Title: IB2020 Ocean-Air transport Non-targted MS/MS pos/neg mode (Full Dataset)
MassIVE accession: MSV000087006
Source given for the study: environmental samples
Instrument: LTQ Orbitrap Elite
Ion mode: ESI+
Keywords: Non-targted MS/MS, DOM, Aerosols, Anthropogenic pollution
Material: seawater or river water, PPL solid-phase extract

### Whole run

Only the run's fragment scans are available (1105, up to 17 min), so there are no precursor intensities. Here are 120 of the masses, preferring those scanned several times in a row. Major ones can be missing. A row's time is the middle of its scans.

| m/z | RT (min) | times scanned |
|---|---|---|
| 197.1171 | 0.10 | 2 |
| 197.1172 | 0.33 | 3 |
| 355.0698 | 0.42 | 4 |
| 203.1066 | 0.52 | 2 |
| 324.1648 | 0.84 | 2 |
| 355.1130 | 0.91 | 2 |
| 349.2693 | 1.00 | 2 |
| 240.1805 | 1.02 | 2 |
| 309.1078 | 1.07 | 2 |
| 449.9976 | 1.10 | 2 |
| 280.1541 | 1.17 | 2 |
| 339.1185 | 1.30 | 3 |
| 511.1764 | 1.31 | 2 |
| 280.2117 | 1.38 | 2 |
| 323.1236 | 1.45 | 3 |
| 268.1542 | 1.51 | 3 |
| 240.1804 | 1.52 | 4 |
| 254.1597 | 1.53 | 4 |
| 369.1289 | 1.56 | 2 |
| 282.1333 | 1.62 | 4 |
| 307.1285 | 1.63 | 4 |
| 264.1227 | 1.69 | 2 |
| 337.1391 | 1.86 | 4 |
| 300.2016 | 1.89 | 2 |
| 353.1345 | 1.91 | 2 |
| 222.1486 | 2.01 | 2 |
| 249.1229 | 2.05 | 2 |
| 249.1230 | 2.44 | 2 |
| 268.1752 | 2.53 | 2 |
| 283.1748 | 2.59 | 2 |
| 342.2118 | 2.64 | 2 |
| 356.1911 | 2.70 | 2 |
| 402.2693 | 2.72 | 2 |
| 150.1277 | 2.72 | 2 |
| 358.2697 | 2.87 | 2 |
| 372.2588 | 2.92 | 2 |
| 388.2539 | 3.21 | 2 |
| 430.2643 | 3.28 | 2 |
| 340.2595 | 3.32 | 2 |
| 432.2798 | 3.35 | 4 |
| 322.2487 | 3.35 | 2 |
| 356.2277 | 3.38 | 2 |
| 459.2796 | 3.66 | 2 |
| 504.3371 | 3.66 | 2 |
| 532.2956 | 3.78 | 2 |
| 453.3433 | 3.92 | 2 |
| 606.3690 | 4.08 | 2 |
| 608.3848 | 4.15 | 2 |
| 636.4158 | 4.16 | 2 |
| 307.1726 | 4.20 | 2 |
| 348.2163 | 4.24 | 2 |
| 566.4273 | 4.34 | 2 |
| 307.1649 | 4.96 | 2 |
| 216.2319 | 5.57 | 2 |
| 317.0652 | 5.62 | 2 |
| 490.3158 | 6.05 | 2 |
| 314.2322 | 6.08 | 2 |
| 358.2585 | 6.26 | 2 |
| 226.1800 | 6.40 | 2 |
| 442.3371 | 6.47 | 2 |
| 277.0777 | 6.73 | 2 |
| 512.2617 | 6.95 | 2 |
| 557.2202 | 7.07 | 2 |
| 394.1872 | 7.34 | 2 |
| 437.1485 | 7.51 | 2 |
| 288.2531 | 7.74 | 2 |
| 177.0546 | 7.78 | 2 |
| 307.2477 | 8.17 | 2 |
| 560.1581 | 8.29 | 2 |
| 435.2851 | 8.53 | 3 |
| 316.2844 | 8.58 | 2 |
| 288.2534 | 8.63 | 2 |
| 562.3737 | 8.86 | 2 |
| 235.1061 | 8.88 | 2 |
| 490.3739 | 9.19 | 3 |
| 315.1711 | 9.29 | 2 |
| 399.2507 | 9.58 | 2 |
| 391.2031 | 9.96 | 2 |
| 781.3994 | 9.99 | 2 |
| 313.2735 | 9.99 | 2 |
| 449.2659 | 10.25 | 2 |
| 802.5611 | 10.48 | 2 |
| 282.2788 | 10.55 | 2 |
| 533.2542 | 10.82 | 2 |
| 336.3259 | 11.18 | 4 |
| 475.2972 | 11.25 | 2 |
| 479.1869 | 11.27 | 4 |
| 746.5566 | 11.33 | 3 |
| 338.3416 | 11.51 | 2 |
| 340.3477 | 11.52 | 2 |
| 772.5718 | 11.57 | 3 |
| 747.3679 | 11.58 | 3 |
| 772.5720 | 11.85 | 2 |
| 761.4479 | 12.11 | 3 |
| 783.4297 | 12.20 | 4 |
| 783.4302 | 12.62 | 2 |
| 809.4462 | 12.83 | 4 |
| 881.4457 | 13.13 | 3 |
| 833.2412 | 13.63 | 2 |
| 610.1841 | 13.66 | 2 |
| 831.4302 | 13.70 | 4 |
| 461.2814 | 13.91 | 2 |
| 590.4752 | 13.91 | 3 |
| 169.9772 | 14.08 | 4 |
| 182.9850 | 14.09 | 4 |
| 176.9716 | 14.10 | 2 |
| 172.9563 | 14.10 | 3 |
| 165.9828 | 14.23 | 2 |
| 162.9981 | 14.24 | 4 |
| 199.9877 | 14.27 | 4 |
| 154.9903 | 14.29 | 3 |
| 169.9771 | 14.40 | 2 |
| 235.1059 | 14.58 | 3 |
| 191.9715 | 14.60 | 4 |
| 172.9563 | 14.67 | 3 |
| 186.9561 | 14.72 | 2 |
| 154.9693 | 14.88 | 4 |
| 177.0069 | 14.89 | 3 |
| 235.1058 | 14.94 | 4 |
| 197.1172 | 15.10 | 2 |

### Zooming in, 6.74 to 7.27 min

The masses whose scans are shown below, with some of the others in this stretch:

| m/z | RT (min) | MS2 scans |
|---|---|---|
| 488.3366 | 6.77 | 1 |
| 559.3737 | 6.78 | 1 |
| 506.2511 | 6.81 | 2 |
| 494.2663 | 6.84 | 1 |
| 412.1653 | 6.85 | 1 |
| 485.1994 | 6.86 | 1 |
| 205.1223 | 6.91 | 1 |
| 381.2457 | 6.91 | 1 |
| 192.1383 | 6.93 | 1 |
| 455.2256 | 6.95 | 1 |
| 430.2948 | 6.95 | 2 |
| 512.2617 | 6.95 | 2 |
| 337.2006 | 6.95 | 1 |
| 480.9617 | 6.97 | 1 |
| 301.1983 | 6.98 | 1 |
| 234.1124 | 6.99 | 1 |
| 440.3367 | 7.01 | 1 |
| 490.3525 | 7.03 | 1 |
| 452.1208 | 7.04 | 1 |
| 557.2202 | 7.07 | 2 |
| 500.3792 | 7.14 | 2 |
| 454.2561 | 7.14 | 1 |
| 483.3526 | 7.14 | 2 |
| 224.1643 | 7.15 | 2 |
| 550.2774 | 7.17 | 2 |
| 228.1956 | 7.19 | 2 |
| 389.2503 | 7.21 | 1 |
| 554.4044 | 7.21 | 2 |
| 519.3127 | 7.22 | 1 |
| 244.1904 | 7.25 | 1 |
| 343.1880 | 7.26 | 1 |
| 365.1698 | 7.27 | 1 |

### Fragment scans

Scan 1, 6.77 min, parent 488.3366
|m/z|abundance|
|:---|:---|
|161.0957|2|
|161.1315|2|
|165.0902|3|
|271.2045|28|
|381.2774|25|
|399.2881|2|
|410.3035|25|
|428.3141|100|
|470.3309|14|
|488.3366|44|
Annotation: Ion formula C29H46NO5+; adduct and structure open. Estimated probability 1.00. Likely class: Steroids and steroid derivatives.
Peaks:
  m/z 488.3366 precursor
  m/z 428.3141 C27H42NO3+ (C2H4O2 lost)
  m/z 410.3035 C27H40NO2+ (C2H6O3 lost)
  m/z 381.2774 C26H37O2+
  m/z 271.2045 C19H27O+

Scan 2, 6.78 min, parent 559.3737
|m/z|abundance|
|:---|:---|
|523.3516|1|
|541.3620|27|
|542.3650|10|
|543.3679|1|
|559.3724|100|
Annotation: Tentative composition C32H51N2O6+. Estimated probability 0.57.
Peaks:
  m/z 559.3724 precursor
  m/z 541.3620 C32H49N2O5+ (H2O lost)
Ranked candidates for C32H50N2O6 [M+H]+:
  CC1CC(C)CC(C)C(O)C(C#N)=CC=CCC(C2CCCC2C(=O)N2CCOCC2)OC(=O)CC(O)C(C)C1, p=0.12
  CC1(C)CC(C(CC(=O)O)NC(=O)CON=C2C=C3CCC4C(CCC5(C)C4CCC5(C)O)C3(C)CC2)CCO1, p=0.04
  other, p=0.84

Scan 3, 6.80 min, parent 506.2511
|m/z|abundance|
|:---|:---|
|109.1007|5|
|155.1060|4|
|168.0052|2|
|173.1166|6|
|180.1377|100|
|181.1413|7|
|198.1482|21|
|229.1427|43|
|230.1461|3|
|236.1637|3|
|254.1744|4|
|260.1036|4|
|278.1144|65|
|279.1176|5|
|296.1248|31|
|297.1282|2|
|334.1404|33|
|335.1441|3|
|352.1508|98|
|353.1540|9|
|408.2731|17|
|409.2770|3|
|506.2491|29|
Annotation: Mass differences fit H3PO4 to 408.2731. Small ions: 173.1166 C9H17O3+, 109.1007 C8H13+. Formula candidates: C23H41NO9P+, score 0.49. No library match.

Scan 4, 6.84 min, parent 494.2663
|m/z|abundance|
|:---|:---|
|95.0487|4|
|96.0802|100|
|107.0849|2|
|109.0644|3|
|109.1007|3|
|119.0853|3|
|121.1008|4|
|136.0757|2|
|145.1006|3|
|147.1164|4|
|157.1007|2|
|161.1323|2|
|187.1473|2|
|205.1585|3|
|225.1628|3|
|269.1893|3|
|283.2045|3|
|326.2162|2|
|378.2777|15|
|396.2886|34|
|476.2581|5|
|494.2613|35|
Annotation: Mass differences fit H3PO4 to 396.2886. Small ions: 96.0802 C6H10N+. Formula candidates: C27H41ClNO5+, score 0.08. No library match.

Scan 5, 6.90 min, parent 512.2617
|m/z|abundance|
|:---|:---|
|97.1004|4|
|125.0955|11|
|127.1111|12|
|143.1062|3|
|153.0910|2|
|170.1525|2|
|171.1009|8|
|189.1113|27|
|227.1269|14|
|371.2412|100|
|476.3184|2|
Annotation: Formula candidates: C27H39NNaO7+, score 0.61. Top candidate: [M+Na]+ of C27H39NO7. Assuming C27H39NNaO7+: assigned ions: 371.2412 C20H35O6+, 227.1269 C12H19O4+, 189.1113 C9H17O4+, 171.1009 C9H15O3+, 127.1111 C8H15O+, 125.0955 C8H13O+. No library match.

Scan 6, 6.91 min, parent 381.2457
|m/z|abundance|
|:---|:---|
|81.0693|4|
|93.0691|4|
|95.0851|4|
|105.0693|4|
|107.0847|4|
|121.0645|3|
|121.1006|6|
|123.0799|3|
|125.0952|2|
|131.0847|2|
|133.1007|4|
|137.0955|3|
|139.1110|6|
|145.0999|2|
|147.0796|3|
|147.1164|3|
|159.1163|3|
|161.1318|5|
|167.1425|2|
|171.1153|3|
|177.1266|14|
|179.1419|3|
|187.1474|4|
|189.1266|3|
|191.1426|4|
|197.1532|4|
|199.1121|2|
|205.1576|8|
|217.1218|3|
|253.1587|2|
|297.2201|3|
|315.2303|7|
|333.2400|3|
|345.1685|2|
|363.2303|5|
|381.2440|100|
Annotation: Mass differences fit CH4S to 333.2400. Small ions: 167.1425 C11H19O+, 161.1318 C12H17+, 159.1163 C12H15+, 147.1164 C11H15+, 139.1110 C9H15O+, 137.0955 C9H13O+, 133.1007 C10H13+, 131.0847 C10H11+, 125.0952 C8H13O+, 123.0799 C8H11O+, 121.1006 C9H13+, 121.0645 C8H9O+, 107.0847 C8H11+, 105.0693 C8H9+, 95.0851 C7H11+, 93.0691 C7H9+, 81.0693 C6H9+. Formula candidates: C22H37O3S+, score 0.41. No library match.

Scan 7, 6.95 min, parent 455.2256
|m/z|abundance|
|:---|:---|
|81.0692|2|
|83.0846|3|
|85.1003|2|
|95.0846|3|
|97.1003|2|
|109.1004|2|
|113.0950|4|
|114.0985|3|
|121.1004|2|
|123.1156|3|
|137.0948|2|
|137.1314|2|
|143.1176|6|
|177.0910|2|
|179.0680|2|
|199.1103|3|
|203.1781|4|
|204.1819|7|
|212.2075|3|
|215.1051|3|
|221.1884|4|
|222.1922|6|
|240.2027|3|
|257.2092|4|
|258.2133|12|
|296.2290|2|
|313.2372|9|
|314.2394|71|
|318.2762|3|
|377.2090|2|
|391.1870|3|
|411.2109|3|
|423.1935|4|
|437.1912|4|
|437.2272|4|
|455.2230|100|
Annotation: Tentative composition C21H36NaO9+. This scan alone may not settle the call.

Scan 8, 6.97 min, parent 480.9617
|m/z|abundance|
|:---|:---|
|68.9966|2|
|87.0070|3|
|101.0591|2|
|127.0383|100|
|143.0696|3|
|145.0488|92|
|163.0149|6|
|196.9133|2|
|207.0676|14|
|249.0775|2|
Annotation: Small ions: 145.0488 C6H9O4+, 127.0383 C6H7O3+. No confident formula. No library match.

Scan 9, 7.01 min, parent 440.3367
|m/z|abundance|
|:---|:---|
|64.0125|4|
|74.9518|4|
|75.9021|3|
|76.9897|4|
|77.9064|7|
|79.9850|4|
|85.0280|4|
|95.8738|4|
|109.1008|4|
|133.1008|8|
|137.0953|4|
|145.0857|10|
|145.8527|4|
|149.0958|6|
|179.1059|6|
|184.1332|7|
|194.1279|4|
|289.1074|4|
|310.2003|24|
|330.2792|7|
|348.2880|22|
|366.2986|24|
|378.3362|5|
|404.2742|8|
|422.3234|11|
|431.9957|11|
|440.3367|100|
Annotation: Tentative composition C25H46NO5+. Estimated probability 0.88.
Peaks:
  m/z 440.3367 precursor
  m/z 422.3234 C25H44NO4+ (H2O lost)
  m/z 378.3362 C24H44NO2+ (CH2O3 lost)
  m/z 366.2986 C22H40NO3+ (C3H6O2 lost)
  m/z 348.2880 C22H38NO2+ (C3H8O3 lost)
  m/z 310.2003 C17H28NO4+
  m/z 184.1332 C10H18NO2+
  m/z 179.1059 C11H15O2+
  m/z 149.0958 C10H13O+
  m/z 145.0857 C7H13O3+
  m/z 137.0953 C9H13O+
  m/z 133.1008 C10H13+
  m/z 109.1008 C8H13+
  m/z 85.0280 C4H5O2+

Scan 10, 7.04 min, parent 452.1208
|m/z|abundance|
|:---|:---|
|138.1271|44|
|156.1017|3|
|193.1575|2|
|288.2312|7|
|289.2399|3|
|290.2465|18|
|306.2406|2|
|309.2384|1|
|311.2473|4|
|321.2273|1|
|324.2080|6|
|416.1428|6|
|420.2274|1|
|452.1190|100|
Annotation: Mass differences fit HCl to 416.1428. Small ions: 156.1017 C8H14NO2+, 138.1271 C9H16N+. No confident formula. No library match.

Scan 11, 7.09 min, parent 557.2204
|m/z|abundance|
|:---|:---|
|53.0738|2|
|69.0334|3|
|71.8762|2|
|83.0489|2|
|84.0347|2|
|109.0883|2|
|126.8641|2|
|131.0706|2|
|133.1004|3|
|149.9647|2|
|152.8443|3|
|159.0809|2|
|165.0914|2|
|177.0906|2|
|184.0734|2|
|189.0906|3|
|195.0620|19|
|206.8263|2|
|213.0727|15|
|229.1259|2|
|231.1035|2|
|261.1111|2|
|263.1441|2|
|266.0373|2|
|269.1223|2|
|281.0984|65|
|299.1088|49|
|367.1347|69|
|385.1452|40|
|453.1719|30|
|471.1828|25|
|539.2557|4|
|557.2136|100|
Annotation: Formula candidates: C24H38NaO13+, score 0.35. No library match.

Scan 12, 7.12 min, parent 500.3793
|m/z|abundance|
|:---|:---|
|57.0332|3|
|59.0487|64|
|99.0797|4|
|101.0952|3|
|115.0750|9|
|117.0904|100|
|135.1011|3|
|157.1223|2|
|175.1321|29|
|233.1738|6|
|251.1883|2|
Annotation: Likely PPG (8), CC(O)COC(C)COC(C)COC(C)COC(C)COC(C)COC(C)COC(C)CO (C24H50O9, [M+NH4]+). Estimated probability 0.71. Likely class: Organooxygen compounds.
Peaks:
  m/z 233.1738 C12H25O4+
  m/z 175.1321 C9H19O3+
  m/z 117.0904 C6H13O2+
  m/z 115.0750 C6H11O2+
  m/z 59.0487 C3H7O+
Ranked candidates for C24H50O9 [M+NH4]+:
  PPG (8), CC(O)COC(C)COC(C)COC(C)COC(C)COC(C)COC(C)COC(C)CO, p=0.71
  CC(O)COC(C)COC(C)COC(C)COCC(C)OCC(C)OCC(C)OCC(C)O, p=0.06
  other, p=0.23

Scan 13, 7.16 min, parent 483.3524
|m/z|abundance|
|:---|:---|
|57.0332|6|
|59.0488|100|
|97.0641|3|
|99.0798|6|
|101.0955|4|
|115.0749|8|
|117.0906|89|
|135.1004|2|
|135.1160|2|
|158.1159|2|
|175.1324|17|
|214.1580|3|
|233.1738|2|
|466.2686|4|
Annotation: Appears at about the same time as scan 12, and together they fit one molecule, C24H50O9, as [M+NH4]+ there and [M+H]+ here. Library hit: PPG (8); C24H50O9; [M+H]+; CC(O)COC(C)COC(C)COC(C)COC(C)COC(C)COC(C)COC(C)CO. (Organic oxygen compounds / Organooxygen compounds).
Peaks:
  m/z 233.1738 C12H25O4+
  m/z 175.1324 C9H19O3+
  m/z 117.0906 C6H13O2+
  m/z 115.0749 C6H11O2+
  m/z 101.0955 C6H13O+
  m/z 99.0798 C6H11O+
  m/z 59.0488 C3H7O+
  m/z 57.0332 C3H5O+

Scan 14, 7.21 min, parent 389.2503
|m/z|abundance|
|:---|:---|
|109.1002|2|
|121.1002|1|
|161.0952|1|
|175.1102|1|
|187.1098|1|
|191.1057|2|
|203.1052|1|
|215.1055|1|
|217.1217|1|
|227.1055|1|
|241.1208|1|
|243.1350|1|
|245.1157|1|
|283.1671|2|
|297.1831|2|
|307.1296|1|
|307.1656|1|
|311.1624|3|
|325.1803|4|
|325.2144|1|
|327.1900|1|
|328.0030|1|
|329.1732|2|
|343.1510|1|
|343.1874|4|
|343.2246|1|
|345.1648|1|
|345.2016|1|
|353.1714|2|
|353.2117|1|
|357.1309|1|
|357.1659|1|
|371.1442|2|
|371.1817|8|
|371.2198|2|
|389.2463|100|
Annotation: Small ions: 121.1002 C9H13+, 109.1002 C8H13+. No confident formula. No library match.

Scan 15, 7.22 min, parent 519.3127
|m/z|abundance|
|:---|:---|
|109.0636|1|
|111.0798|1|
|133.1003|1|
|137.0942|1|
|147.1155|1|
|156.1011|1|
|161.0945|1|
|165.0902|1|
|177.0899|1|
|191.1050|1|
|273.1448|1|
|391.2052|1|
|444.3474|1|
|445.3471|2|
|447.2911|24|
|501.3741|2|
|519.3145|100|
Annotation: [M+Na]+ of C24H48O10; best candidate, uncertain: CCCCCCCOCCOCCOCCOCCOCCOCCOCCOCCC(=O)O. Estimated probability 0.64.
Peaks:
  m/z 519.3145 precursor
  m/z 447.2911 C21H44NaO8+ (C3H4O2 lost)
Ranked candidates for C24H48O10 [M+Na]+:
  CCCCCCCOCCOCCOCCOCCOCCOCCOCCOCCC(=O)O, p=0.64
  CC(O)COC(C)COC(C)COC(C)COC(C)COC(C)COC(C)COCCC(=O)O, p=0.05
  other, p=0.31

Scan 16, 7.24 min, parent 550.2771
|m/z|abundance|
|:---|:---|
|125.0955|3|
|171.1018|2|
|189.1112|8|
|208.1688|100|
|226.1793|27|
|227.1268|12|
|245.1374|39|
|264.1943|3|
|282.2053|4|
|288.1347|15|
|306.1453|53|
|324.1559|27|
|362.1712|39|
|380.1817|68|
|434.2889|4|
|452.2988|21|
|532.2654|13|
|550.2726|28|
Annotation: Mass differences fit H2O to 532.2654, H3PO4 to 452.2988. Formula candidates: C25H45NO10P+, score 0.73; C30H41NNaO7+, score 0.19. Top candidate: [M+H]+ of C25H44NO10P. Assuming C25H45NO10P+: fragment formulas: 532.2654 C25H43NO9P+, 452.2988 C25H42NO6+, 380.1817 C16H31NO7P+, 362.1712 C16H29NO6P+, 324.1559 C13H27NO6P+, 306.1453 C13H25NO5P+, 288.1347 C13H23NO4P+, 282.2053 C16H28NO3+, 245.1374 C12H21O5+, 227.1268 C12H19O4+, 226.1793 C13H24NO2+, 208.1688 C13H22NO+, 189.1112 C9H17O4+. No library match.

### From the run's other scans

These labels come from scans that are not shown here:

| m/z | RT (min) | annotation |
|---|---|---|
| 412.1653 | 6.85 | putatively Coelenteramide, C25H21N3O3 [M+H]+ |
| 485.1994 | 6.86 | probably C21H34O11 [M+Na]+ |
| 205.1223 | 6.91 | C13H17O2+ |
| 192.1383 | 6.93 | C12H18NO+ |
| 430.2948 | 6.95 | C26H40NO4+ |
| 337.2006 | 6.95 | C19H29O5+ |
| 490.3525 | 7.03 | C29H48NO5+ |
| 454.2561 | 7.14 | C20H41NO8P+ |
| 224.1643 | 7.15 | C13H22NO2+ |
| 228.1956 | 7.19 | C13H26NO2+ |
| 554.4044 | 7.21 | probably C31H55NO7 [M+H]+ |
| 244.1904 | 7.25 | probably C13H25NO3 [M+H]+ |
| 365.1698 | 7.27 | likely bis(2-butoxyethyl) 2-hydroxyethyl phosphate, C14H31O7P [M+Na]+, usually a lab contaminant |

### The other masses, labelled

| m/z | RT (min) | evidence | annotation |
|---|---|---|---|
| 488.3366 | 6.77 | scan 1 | C29H46NO5+ |
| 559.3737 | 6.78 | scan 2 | tentatively C32H51N2O6+ |
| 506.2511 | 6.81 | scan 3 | unknown |
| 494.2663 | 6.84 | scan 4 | unknown |
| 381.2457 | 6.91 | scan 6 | unknown |
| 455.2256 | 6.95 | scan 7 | tentatively C21H36NaO9+ |
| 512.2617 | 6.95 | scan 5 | unknown |
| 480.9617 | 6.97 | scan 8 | unknown |
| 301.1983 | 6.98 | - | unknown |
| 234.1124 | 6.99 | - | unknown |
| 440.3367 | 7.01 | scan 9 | tentatively C25H46NO5+ |
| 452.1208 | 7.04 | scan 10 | unknown |
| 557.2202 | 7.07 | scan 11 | unknown |
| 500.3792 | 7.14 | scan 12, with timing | probably [M+NH4]+ of the molecule that gives 483.3526 (putatively PPG (8)), usually a lab contaminant |
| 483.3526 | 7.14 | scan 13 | putatively PPG (8), C24H50O9 [M+H]+, usually a lab contaminant |
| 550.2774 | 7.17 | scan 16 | unknown |
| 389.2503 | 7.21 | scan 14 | unknown |
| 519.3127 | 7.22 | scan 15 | tentatively CCCCCCCOCCOCCOCCOCCOCCOCCOCCOCCC(=O)O, C24H48O10 [M+Na]+, usually a lab contaminant |
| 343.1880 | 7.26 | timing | probably [M+H]+ of the molecule that gives 365.1698 (likely bis(2-butoxyethyl) 2-hydroxyethyl phosphate), usually a lab contaminant |

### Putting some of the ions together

- At 7.14 min, 2 masses probably come from one molecule, putatively PPG (8) (C24H50O9), usually a lab contaminant: 483.3526 [M+H]+ and 500.3792 [M+NH4]+.
- At 7.27 min, 2 masses probably come from one molecule, likely bis(2-butoxyethyl) 2-hydroxyethyl phosphate (C14H31O7P), usually a lab contaminant: 365.1698 [M+Na]+ and 343.1880 [M+H]+.